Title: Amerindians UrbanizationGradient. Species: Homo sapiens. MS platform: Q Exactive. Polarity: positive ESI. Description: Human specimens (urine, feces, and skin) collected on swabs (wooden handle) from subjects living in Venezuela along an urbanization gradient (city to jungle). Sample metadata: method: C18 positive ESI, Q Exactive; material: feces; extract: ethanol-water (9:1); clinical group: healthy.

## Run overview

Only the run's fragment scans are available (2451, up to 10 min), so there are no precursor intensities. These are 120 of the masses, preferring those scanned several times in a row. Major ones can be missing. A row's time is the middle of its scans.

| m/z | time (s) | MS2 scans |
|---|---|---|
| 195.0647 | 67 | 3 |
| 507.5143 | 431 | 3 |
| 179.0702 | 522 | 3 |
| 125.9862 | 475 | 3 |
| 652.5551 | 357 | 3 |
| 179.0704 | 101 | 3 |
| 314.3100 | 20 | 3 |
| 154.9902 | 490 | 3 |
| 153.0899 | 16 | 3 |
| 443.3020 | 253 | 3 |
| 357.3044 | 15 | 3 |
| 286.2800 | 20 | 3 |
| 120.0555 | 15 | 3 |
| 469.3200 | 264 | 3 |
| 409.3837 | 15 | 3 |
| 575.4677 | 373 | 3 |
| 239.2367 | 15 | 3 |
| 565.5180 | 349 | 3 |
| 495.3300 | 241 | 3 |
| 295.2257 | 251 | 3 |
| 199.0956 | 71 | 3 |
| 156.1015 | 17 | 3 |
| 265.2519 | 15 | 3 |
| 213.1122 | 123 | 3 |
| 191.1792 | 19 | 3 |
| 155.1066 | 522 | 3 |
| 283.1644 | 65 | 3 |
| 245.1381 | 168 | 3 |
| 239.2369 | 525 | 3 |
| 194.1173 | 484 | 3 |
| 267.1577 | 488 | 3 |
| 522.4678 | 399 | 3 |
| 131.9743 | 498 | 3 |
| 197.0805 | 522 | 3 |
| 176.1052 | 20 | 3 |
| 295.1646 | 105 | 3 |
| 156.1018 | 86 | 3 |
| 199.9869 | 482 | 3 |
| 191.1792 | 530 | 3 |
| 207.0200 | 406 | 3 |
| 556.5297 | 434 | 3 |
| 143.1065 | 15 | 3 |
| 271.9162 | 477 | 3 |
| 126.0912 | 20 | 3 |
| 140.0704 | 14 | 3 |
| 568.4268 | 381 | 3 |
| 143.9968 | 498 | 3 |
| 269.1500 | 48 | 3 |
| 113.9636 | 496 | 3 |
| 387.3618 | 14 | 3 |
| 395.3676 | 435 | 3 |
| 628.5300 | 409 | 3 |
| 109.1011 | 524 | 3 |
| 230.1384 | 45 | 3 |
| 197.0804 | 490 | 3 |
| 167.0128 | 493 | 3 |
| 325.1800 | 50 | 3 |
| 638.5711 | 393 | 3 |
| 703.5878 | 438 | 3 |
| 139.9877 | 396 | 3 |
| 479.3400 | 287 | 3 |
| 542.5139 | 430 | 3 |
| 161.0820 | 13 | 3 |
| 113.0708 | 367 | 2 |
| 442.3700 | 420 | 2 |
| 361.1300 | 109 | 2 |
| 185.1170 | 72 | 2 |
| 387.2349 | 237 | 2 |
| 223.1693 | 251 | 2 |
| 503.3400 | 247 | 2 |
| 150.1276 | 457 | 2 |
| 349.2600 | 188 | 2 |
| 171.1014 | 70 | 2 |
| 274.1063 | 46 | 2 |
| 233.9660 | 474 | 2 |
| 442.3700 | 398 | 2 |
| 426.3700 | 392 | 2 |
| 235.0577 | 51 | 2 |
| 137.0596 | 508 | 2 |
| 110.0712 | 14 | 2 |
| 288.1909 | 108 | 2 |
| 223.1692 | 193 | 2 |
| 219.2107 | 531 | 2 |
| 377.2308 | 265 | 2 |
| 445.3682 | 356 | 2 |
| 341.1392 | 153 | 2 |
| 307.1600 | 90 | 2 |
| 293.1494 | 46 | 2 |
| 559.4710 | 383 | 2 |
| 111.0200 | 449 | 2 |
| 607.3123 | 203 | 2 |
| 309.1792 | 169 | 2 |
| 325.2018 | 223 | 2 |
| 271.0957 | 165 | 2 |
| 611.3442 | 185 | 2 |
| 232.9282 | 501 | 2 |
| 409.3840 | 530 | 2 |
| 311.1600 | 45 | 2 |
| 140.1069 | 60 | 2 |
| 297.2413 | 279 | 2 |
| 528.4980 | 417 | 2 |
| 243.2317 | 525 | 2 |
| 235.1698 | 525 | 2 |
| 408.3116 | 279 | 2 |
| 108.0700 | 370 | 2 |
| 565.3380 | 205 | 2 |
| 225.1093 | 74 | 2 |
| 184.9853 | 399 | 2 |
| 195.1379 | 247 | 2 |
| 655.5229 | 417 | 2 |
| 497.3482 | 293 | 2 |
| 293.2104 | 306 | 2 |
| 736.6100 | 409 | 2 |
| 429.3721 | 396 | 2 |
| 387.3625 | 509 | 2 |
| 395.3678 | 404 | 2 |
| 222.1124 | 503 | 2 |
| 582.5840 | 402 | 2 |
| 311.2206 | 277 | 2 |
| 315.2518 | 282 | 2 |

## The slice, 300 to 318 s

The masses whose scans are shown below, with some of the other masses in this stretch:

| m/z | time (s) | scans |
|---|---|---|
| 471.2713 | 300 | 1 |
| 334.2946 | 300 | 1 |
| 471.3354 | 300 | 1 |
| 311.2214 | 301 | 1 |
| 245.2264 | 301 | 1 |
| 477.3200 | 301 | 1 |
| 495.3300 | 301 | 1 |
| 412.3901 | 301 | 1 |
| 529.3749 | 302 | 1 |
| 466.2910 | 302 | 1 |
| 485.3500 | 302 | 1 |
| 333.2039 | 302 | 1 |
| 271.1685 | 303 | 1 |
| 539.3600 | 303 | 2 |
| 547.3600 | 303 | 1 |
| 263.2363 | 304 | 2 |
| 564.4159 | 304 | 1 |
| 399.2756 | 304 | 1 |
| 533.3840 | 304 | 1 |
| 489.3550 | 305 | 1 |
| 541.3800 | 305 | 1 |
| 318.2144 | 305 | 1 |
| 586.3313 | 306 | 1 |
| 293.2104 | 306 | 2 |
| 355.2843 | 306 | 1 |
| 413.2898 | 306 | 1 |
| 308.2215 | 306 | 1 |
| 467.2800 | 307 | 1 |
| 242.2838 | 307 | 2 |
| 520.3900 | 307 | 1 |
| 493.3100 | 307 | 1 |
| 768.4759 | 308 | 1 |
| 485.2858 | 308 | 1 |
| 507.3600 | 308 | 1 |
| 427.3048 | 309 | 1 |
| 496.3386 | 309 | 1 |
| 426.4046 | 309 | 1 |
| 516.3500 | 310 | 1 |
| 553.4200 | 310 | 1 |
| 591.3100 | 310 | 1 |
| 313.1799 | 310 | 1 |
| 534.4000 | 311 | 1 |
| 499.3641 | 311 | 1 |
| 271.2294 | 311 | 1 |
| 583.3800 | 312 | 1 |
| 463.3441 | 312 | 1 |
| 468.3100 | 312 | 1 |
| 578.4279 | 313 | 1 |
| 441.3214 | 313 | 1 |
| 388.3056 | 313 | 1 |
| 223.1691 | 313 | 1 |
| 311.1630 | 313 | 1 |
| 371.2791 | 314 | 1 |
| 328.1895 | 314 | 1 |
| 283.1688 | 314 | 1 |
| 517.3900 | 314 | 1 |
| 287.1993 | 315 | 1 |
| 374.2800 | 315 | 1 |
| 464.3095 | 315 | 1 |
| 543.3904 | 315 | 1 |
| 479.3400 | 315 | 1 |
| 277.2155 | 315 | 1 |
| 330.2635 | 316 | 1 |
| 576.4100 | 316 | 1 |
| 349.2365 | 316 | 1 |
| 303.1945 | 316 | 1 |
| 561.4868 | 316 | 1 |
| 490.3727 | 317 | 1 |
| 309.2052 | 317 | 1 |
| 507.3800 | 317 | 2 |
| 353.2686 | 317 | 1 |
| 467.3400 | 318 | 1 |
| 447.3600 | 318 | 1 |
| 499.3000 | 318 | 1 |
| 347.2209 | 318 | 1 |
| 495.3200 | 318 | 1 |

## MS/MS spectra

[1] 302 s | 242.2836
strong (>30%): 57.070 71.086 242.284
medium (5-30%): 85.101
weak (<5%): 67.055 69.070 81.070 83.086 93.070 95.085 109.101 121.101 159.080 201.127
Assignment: Composition C16H36N+; not identified further. Likely class: Organonitrogen compounds.
Assigned peaks:
m/z 57.070 C4H9+
m/z 69.070 C5H9+
m/z 71.086 C5H11+
m/z 83.086 C6H11+
m/z 85.101 C6H13+
m/z 242.284 precursor

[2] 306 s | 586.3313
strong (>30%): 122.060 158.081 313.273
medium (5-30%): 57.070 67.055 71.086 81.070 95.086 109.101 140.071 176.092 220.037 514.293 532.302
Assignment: C26H53NO11P+; most likely C26H52NO11P as [M+H]+. No structure assigned.
Assigned peaks:
m/z 57.070 C4H9+
m/z 67.055 C5H7+
m/z 71.086 C5H11+
m/z 81.070 C6H9+
m/z 95.086 C7H11+
m/z 109.101 C8H13+
m/z 122.060 C7H8NO+
m/z 140.071 C7H10NO2+
m/z 158.081 C7H12NO3+
m/z 176.092 C7H14NO4+
m/z 220.037 C7H11NO5P+
m/z 313.273 C19H37O3+
m/z 514.293 C26H45NO7P+
m/z 532.302 C26H47NO8P+ (loss of 3 H2O)

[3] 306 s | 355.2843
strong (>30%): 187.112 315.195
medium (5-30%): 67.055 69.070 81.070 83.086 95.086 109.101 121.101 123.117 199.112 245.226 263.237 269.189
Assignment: Composition C21H39O4+; not identified further. A better scan would help confirm this.
Assigned peaks:
m/z 67.055 C5H7+
m/z 69.070 C5H9+
m/z 81.070 C6H9+
m/z 83.086 C6H11+
m/z 95.086 C7H11+
m/z 109.101 C8H13+
m/z 123.117 C9H15+
m/z 187.112 C13H15O+
m/z 245.226 C18H29+
m/z 263.237 C18H31O+ (loss of C3H8O3)

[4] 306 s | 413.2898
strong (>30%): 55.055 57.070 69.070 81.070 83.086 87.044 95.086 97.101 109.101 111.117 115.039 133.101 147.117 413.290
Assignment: Small ions: 147.117 C11H15+, 115.039 C5H7O3+, 111.117 C8H15+, 109.101 C8H13+, 97.101 C7H13+, 95.086 C7H11+, 87.044 C4H7O2+, 83.086 C6H11+, 81.070 C6H9+, 69.070 C5H9+, 57.070 C4H9+, 55.055 C4H7+.

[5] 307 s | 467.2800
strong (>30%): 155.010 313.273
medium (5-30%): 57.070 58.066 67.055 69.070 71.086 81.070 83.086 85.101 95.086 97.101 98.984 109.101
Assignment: Ion formula probably C22H44O8P+.
Assigned peaks:
m/z 57.070 C4H9+
m/z 67.055 C5H7+
m/z 69.070 C5H9+
m/z 71.086 C5H11+
m/z 81.070 C6H9+
m/z 83.086 C6H11+
m/z 85.101 C6H13+
m/z 95.086 C7H11+
m/z 97.101 C7H13+
m/z 98.984 H4O4P+
m/z 109.101 C8H13+
m/z 155.010 C3H8O5P+
m/z 313.273 C19H37O3+

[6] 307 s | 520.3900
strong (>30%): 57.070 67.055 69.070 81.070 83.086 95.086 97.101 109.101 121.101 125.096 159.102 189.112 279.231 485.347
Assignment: Small ions: 109.101 C8H13+, 97.101 C7H13+, 95.086 C7H11+, 83.086 C6H11+, 81.070 C6H9+, 69.070 C5H9+, 67.055 C5H7+, 57.070 C4H9+.

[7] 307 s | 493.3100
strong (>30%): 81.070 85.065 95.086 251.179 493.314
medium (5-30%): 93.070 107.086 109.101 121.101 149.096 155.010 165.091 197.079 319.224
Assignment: Small ions: 109.101 C8H13+, 107.086 C8H11+, 95.086 C7H11+, 93.070 C7H9+, 81.070 C6H9+. Tentative formulas, best first: C26H46NaO7+ 0.09.

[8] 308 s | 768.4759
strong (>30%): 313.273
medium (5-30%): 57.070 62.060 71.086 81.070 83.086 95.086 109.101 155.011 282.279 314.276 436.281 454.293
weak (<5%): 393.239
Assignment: Small ions: 109.101 C8H13+, 95.086 C7H11+, 83.086 C6H11+, 81.070 C6H9+, 71.086 C5H11+, 62.060 C2H8NO+, 57.070 C4H9+.

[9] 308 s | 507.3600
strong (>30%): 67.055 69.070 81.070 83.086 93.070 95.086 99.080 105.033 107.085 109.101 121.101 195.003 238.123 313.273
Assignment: Small ions: 109.101 C8H13+, 107.085 C8H11+, 95.086 C7H11+, 93.070 C7H9+, 83.086 C6H11+, 81.070 C6H9+, 69.070 C5H9+, 67.055 C5H7+.

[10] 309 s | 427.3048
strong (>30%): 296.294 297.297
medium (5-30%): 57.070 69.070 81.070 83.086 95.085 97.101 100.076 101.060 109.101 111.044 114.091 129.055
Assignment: Small ions: 109.101 C8H13+, 97.101 C7H13+, 95.085 C7H11+, 83.086 C6H11+, 81.070 C6H9+, 69.070 C5H9+, 57.070 C4H9+.

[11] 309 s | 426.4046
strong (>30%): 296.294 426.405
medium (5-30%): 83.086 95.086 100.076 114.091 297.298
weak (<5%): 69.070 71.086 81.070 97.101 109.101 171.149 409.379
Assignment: C25H52N3O2+; most likely C25H51N3O2 as [M+H]+. No structure assigned.
Assigned peaks:
m/z 69.070 C5H9+
m/z 81.070 C6H9+
m/z 83.086 C6H11+
m/z 95.086 C7H11+
m/z 100.076 C5H10NO+
m/z 109.101 C8H13+
m/z 114.091 C6H12NO+
m/z 296.294 C19H38NO+
m/z 426.405 precursor

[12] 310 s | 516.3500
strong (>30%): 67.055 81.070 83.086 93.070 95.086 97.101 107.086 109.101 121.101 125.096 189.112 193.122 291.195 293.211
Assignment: Small ions: 109.101 C8H13+, 107.086 C8H11+, 97.101 C7H13+, 95.086 C7H11+, 93.070 C7H9+, 83.086 C6H11+, 81.070 C6H9+, 67.055 C5H7+. Tentative formulas, best first: C27H50NO8+ 0.11. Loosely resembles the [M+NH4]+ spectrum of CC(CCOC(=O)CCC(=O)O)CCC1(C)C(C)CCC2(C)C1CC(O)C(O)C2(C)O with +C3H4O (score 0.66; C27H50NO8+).

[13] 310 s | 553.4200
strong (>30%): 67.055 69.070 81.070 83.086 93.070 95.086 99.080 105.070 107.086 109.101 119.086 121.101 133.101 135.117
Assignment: Ion formula probably C31H57N2O6+.
Chance of each structure for C31H53NO6 [M+NH4]+:
33% CCCCCC=CC(C)=CC1CC(C)CC=CCCC(O)C(OC(N)=O)CCC(C)CC(O)C(C)C(=O)O1
67% something else
Assigned peaks:
m/z 67.055 C5H7+
m/z 69.070 C5H9+
m/z 81.070 C6H9+
m/z 83.086 C6H11+
m/z 93.070 C7H9+
m/z 95.086 C7H11+
m/z 99.080 C6H11O+
m/z 105.070 C8H9+
m/z 107.086 C8H11+
m/z 109.101 C8H13+
m/z 119.086 C9H11+

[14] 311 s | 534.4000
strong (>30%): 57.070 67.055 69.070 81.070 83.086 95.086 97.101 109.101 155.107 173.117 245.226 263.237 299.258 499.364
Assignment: Ion formula probably C28H56NO8+.
Assigned peaks:
m/z 57.070 C4H9+
m/z 67.055 C5H7+
m/z 69.070 C5H9+
m/z 81.070 C6H9+
m/z 83.086 C6H11+
m/z 95.086 C7H11+
m/z 97.101 C7H13+
m/z 109.101 C8H13+
m/z 155.107 C9H15O2+
m/z 173.117 C9H17O3+
m/z 245.226 C18H29+
m/z 263.237 C18H31O+
m/z 299.258 C18H35O3+
m/z 499.364 C28H51O7+ (loss of H2O + NH3)

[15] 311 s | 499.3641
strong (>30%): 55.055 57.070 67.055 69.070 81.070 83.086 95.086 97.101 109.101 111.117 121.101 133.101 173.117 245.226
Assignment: Ion formula probably C28H51O7+. A better scan would help confirm this.
Assigned peaks:
m/z 55.055 C4H7+
m/z 57.070 C4H9+
m/z 67.055 C5H7+
m/z 69.070 C5H9+
m/z 81.070 C6H9+
m/z 83.086 C6H11+
m/z 95.086 C7H11+
m/z 97.101 C7H13+
m/z 109.101 C8H13+
m/z 111.117 C8H15+
m/z 173.117 C9H17O3+
m/z 245.226 C18H29+

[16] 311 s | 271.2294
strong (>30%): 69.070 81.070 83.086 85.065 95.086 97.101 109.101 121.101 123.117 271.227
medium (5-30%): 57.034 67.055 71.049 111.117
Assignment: Small ions: 69.070 C5H9+, 67.055 C5H7+, 57.034 C3H5O+.

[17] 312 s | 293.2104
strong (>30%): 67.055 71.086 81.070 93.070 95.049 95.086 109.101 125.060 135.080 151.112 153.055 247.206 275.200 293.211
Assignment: Composition C18H29O3+; not identified further.
Assigned peaks:
m/z 67.055 C5H7+
m/z 71.086 C5H11+
m/z 81.070 C6H9+
m/z 93.070 C7H9+
m/z 95.049 C6H7O+
m/z 95.086 C7H11+
m/z 109.101 C8H13+
m/z 125.060 C7H9O2+
m/z 135.080 C9H11O+
m/z 151.112 C10H15O+
m/z 153.055 C8H9O3+
m/z 247.206 C17H27O+ (loss of CH2O2)
m/z 275.200 C18H27O2+ (loss of H2O)
m/z 293.211 precursor

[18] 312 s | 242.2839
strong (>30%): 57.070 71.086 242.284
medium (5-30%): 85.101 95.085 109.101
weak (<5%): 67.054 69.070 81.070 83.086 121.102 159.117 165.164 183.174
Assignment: Composition C16H36N+; not identified further. Likely class: Organonitrogen compounds.
Assigned peaks:
m/z 57.070 C4H9+
m/z 69.070 C5H9+
m/z 71.086 C5H11+
m/z 83.086 C6H11+
m/z 85.101 C6H13+
m/z 242.284 precursor

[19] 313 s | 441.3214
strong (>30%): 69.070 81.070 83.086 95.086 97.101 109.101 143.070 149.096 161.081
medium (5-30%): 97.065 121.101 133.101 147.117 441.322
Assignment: Ion formula probably C25H45O6+.
Assigned peaks:
m/z 69.070 C5H9+
m/z 81.070 C6H9+
m/z 83.086 C6H11+
m/z 95.086 C7H11+
m/z 97.065 C6H9O+
m/z 97.101 C7H13+
m/z 109.101 C8H13+
m/z 143.070 C7H11O3+
m/z 147.117 C11H15+
m/z 149.096 C10H13O+
m/z 161.081 C7H13O4+
m/z 441.322 precursor

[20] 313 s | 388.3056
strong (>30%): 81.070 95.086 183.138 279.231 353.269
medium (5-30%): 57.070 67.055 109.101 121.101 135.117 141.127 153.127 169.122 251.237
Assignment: Probably MG 18:2;O, C21H38O5, as [M+NH4]+.
Assigned peaks:
m/z 57.070 C4H9+
m/z 67.055 C5H7+
m/z 81.070 C6H9+
m/z 95.086 C7H11+
m/z 109.101 C8H13+
m/z 141.127 C9H17O+
m/z 153.127 C10H17O+
m/z 169.122 C10H17O2+
m/z 183.138 C11H19O2+
m/z 251.237 C17H31O+
m/z 279.231 C18H31O2+
m/z 353.269 C21H37O4+ (loss of H2O + NH3)

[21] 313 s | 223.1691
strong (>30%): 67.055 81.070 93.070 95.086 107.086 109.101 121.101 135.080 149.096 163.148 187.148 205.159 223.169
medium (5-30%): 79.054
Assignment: Composition C14H23O2+; not identified further.
Assigned peaks:
m/z 67.055 C5H7+
m/z 79.054 C6H7+
m/z 81.070 C6H9+
m/z 93.070 C7H9+
m/z 95.086 C7H11+
m/z 107.086 C8H11+
m/z 109.101 C8H13+
m/z 135.080 C9H11O+ (loss of C5H12O)
m/z 149.096 C10H13O+ (loss of C4H10O)
m/z 163.148 C12H19+ (loss of C2H4O2)
m/z 187.148 C14H19+ (loss of 2 H2O)
m/z 205.159 C14H21O+ (loss of H2O)
m/z 223.169 precursor

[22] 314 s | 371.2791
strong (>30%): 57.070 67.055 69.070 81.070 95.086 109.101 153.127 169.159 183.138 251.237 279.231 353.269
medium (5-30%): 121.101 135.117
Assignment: Appears at about the same time as scan 20, and together they fit one molecule, C21H38O5, as [M+NH4]+ there and [M+H]+ here. Tentatively the lipid MG 18:2;O (C21H38O5, [M+H]+).
Assigned peaks:
m/z 57.070 C4H9+
m/z 67.055 C5H7+
m/z 69.070 C5H9+
m/z 81.070 C6H9+
m/z 95.086 C7H11+
m/z 109.101 C8H13+
m/z 153.127 C10H17O+
m/z 169.159 C11H21O+
m/z 183.138 C11H19O2+
m/z 251.237 C17H31O+
m/z 279.231 C18H31O2+ (loss of C3H8O3)
m/z 353.269 C21H37O4+ (loss of H2O)

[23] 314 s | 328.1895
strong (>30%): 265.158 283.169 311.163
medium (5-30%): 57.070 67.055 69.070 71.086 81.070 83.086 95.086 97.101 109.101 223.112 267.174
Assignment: Ion formula probably C20H26NO3+.
Assigned peaks:
m/z 57.070 C4H9+
m/z 67.055 C5H7+
m/z 69.070 C5H9+
m/z 71.086 C5H11+
m/z 81.070 C6H9+
m/z 83.086 C6H11+
m/z 95.086 C7H11+
m/z 97.101 C7H13+
m/z 109.101 C8H13+
m/z 223.112 C16H15O+
m/z 265.158 C19H21O+ (loss of CH5NO2)
m/z 267.174 C19H23O+ (loss of CH3NO2)
m/z 283.169 C19H23O2+ (loss of CH3NO)
m/z 311.163 C20H23O3+ (loss of NH3)

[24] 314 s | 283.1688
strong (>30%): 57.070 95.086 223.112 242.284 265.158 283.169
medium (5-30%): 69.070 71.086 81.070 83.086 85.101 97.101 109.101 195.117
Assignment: Composition C19H23O2+; not identified further.
Chance of each structure for C19H22O2 [M+H]+:
16% Miltirone, CC(C)C1=Cc2ccc3c(c2C(=O)C1=O)CCCC3(C)C
84% something else
Assigned peaks:
m/z 57.070 C4H9+
m/z 69.070 C5H9+
m/z 71.086 C5H11+
m/z 81.070 C6H9+
m/z 83.086 C6H11+
m/z 85.101 C6H13+
m/z 95.086 C7H11+
m/z 97.101 C7H13+
m/z 109.101 C8H13+
m/z 195.117 C15H15+ (loss of C4H8O2)
m/z 223.112 C16H15O+ (loss of C3H8O)
m/z 265.158 C19H21O+ (loss of H2O)
m/z 283.169 precursor

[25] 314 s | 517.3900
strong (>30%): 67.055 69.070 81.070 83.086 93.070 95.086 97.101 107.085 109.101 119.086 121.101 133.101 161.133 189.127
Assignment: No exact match. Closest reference: alisol A 24-acetate, CC(=O)OC(C(O)CC(C)C1=C2CC(O)C3C4(C)CCC(=O)C(C)(C)C4CCC3(C)C2(C)CC1)C(C)(C)O ([M+H-H2O]+ 515.3731), shifted by +2.0157 (+H2). 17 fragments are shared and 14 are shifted. That gives C32H53O5+. The link is tentative.
Assigned peaks:
m/z 67.055 C5H7+
m/z 69.070 C5H9+
m/z 81.070 C6H9+
m/z 83.086 C6H11+
m/z 93.070 C7H9+
m/z 95.086 C7H11+
m/z 97.101 C7H13+
m/z 107.085 C8H11+
m/z 109.101 C8H13+
m/z 119.086 C9H11+
m/z 161.133 C12H17+

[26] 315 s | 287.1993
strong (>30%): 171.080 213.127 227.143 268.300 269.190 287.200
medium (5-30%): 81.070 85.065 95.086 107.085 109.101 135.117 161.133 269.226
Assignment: C19H27O2+; most likely C19H26O2 as [M+H]+. No structure assigned.
Chance of each structure for C19H26O2 [M+H]+:
15% 19-Nor-4-hydroxyabieta-8,11,13-trien-7-one, CC(C)c1ccc2c(c1)C(=O)CC1C(C)(O)CCCC21C
85% something else
Assigned peaks:
m/z 81.070 C6H9+
m/z 85.065 C5H9O+
m/z 95.086 C7H11+
m/z 107.085 C8H11+
m/z 109.101 C8H13+
m/z 161.133 C12H17+
m/z 171.080 C12H11O+
m/z 213.127 C15H17O+ (loss of C4H10O)
m/z 227.143 C16H19O+ (loss of C3H8O)
m/z 269.190 C19H25O+ (loss of H2O)
m/z 287.200 precursor

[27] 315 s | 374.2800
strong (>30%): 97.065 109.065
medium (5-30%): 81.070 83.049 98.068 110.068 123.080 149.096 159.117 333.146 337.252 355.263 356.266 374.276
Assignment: Ion formula probably C22H36N3O2+.
Assigned peaks:
m/z 81.070 C6H9+
m/z 83.049 C5H7O+
m/z 97.065 C6H9O+
m/z 109.065 C7H9O+
m/z 123.080 C8H11O+
m/z 149.096 C10H13O+
m/z 159.117 C12H15+
m/z 355.263 C22H33N3O+•
m/z 374.276 precursor

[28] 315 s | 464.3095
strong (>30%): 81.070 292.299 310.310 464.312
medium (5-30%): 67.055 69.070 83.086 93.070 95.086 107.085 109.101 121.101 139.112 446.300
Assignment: C23H46NO6P, [M+H]+: LPE O-18:2 or an isomer (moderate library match).
Assigned peaks:
m/z 81.070 C6H9+
m/z 83.086 C6H11+
m/z 93.070 C7H9+
m/z 95.086 C7H11+
m/z 107.085 C8H11+
m/z 109.101 C8H13+
m/z 292.299 C20H38N+
m/z 310.310 C20H40NO+
m/z 446.300 C23H45NO5P+ (loss of H2O)
m/z 464.312 precursor

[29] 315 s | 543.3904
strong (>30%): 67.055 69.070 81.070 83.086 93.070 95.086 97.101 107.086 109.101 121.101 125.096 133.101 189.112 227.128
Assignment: Ion formula probably C30H55O8+.
Assigned peaks:
m/z 67.055 C5H7+
m/z 69.070 C5H9+
m/z 81.070 C6H9+
m/z 83.086 C6H11+
m/z 93.070 C7H9+
m/z 95.086 C7H11+
m/z 97.101 C7H13+
m/z 107.086 C8H11+
m/z 109.101 C8H13+
m/z 125.096 C8H13O+
m/z 189.112 C9H17O4+
m/z 227.128 C12H19O4+

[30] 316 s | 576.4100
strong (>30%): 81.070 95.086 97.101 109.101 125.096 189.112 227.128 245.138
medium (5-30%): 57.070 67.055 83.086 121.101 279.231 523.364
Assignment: C30H58NO9+; most likely C30H54O9 as [M+NH4]+. No structure assigned. A better scan would help confirm this.
Chance of each structure for C30H54O9 [M+NH4]+:
48% Anapoe-X-114, CC(C)(C)CC(C)(C)c1ccc(OCCOCCOCCOCCOCCOCCOCCOCCO)cc1
10% CCCCCCCCc1ccc(OCCOCCOCCOCCOCCOCCOCCOCCO)cc1
42% something else
Assigned peaks:
m/z 57.070 C4H9+
m/z 67.055 C5H7+
m/z 81.070 C6H9+
m/z 83.086 C6H11+
m/z 95.086 C7H11+
m/z 97.101 C7H13+
m/z 109.101 C8H13+
m/z 125.096 C8H13O+
m/z 189.112 C9H17O4+
m/z 227.128 C12H19O4+
m/z 245.138 C12H21O5+
m/z 279.231 C18H31O2+
m/z 523.364 C30H51O7+ (loss of 2 H2O + NH3)

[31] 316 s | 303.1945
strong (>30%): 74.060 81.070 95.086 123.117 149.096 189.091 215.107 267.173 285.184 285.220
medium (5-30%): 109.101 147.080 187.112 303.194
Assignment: C19H27O3+; most likely C19H26O3 as [M+H]+. No structure assigned.
Assigned peaks:
m/z 81.070 C6H9+
m/z 95.086 C7H11+
m/z 109.101 C8H13+
m/z 123.117 C9H15+
m/z 147.080 C10H11O+
m/z 149.096 C10H13O+
m/z 187.112 C13H15O+
m/z 189.091 C12H13O2+
m/z 215.107 C14H15O2+ (loss of C5H12O)
m/z 267.173 C19H23O+ (loss of 2 H2O)
m/z 285.184 C19H25O2+ (loss of H2O)
m/z 303.194 precursor

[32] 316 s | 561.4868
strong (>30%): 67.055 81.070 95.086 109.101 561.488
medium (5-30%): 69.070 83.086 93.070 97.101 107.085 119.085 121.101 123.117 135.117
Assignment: Composition C36H65O4+; not identified further.
Assigned peaks:
m/z 67.055 C5H7+
m/z 69.070 C5H9+
m/z 81.070 C6H9+
m/z 83.086 C6H11+
m/z 93.070 C7H9+
m/z 95.086 C7H11+
m/z 97.101 C7H13+
m/z 107.085 C8H11+
m/z 109.101 C8H13+
m/z 119.085 C9H11+
m/z 123.117 C9H15+
m/z 561.488 precursor

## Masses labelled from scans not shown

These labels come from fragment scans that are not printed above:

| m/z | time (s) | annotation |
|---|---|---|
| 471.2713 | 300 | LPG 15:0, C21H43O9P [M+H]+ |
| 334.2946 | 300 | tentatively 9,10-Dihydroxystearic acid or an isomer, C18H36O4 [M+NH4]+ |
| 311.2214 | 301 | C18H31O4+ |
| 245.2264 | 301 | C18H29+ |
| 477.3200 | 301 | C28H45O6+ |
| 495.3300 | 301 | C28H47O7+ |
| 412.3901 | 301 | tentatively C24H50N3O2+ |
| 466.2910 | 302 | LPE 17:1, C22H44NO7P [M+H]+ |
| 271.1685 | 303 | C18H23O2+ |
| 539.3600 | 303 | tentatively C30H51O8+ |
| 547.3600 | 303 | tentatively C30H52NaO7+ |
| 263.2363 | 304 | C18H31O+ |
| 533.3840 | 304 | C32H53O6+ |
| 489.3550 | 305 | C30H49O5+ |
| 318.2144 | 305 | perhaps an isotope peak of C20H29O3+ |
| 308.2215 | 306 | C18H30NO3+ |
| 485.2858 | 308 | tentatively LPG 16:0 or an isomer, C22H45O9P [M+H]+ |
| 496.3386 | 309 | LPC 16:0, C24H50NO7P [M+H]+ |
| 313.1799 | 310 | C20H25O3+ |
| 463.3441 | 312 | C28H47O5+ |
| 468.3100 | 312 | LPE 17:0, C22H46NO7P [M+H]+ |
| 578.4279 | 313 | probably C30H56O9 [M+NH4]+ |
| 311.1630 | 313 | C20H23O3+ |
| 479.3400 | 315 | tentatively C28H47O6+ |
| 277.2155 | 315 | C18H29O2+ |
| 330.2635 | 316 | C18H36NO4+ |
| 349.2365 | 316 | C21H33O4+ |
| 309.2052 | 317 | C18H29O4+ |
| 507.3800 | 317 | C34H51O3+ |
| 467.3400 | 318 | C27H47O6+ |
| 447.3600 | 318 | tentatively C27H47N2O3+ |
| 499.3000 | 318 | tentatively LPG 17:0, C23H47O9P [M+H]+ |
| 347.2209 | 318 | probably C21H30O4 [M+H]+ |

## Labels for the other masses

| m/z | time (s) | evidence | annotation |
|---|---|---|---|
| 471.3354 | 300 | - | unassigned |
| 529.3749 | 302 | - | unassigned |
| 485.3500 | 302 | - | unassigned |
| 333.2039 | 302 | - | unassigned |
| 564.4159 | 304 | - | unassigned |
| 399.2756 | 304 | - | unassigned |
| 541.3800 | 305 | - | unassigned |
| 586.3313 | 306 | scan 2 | probably C26H52NO11P [M+H]+ |
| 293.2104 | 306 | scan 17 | C18H29O3+ |
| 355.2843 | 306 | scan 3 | probably C21H39O4+ |
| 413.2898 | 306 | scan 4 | unassigned |
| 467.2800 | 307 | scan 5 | tentatively C22H44O8P+ |
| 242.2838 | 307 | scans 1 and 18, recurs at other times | C16H36N+ (perhaps background, or a peak's tail) |
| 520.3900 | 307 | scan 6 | unassigned |
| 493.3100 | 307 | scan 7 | unassigned |
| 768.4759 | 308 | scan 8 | unassigned |
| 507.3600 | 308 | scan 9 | unassigned |
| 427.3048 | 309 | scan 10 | unassigned |
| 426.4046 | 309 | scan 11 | probably C25H51N3O2 [M+H]+ |
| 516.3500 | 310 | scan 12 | unassigned |
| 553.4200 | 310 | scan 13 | tentatively C31H57N2O6+ |
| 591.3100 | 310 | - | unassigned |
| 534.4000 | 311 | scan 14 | tentatively C28H56NO8+ |
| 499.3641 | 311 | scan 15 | tentatively C28H51O7+ |
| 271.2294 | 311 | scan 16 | unassigned |
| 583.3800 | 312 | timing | probably [M+Na]+ of the molecule that gives 578.4279 (C30H56O9) |
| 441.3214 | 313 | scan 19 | tentatively C25H45O6+ |
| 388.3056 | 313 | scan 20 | likely MG 18:2;O, C21H38O5 [M+NH4]+ |
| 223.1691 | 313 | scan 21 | C14H23O2+ |
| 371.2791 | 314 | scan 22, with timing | probably [M+H]+ of the molecule that gives 388.3056 (likely MG 18:2;O) |
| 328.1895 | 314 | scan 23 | tentatively C20H26NO3+ |
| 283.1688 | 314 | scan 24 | C19H23O2+ |
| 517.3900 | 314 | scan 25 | C32H53O5+ |
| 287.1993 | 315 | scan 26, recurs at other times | probably C19H26O2 [M+H]+ (perhaps background, or a peak's tail) |
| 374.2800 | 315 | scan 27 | tentatively C22H36N3O2+ |
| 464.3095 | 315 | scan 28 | tentatively LPE O-18:2 or an isomer, C23H46NO6P [M+H]+ |
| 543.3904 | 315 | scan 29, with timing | probably [M+H-H2O]+ of the molecule that gives 578.4279 (C30H56O9) |
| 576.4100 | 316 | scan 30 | probably C30H54O9 [M+NH4]+ |
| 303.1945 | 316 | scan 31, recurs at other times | probably C19H26O3 [M+H]+ (perhaps background, or a peak's tail) |
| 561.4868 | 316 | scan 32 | C36H65O4+ |
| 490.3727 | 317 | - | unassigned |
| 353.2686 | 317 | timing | probably [M+H-H2O]+ of the molecule that gives 388.3056 (likely MG 18:2;O) |
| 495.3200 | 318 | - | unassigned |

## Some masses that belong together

- At 313 s, 3 masses probably come from one molecule, C30H56O9: 578.4279 [M+NH4]+, 583.3800 [M+Na]+ and 543.3904 [M+H-H2O]+.
- At 313 s, 3 masses probably come from one molecule, likely MG 18:2;O (C21H38O5): 388.3056 [M+NH4]+, 371.2791 [M+H]+ and 353.2686 [M+H-H2O]+.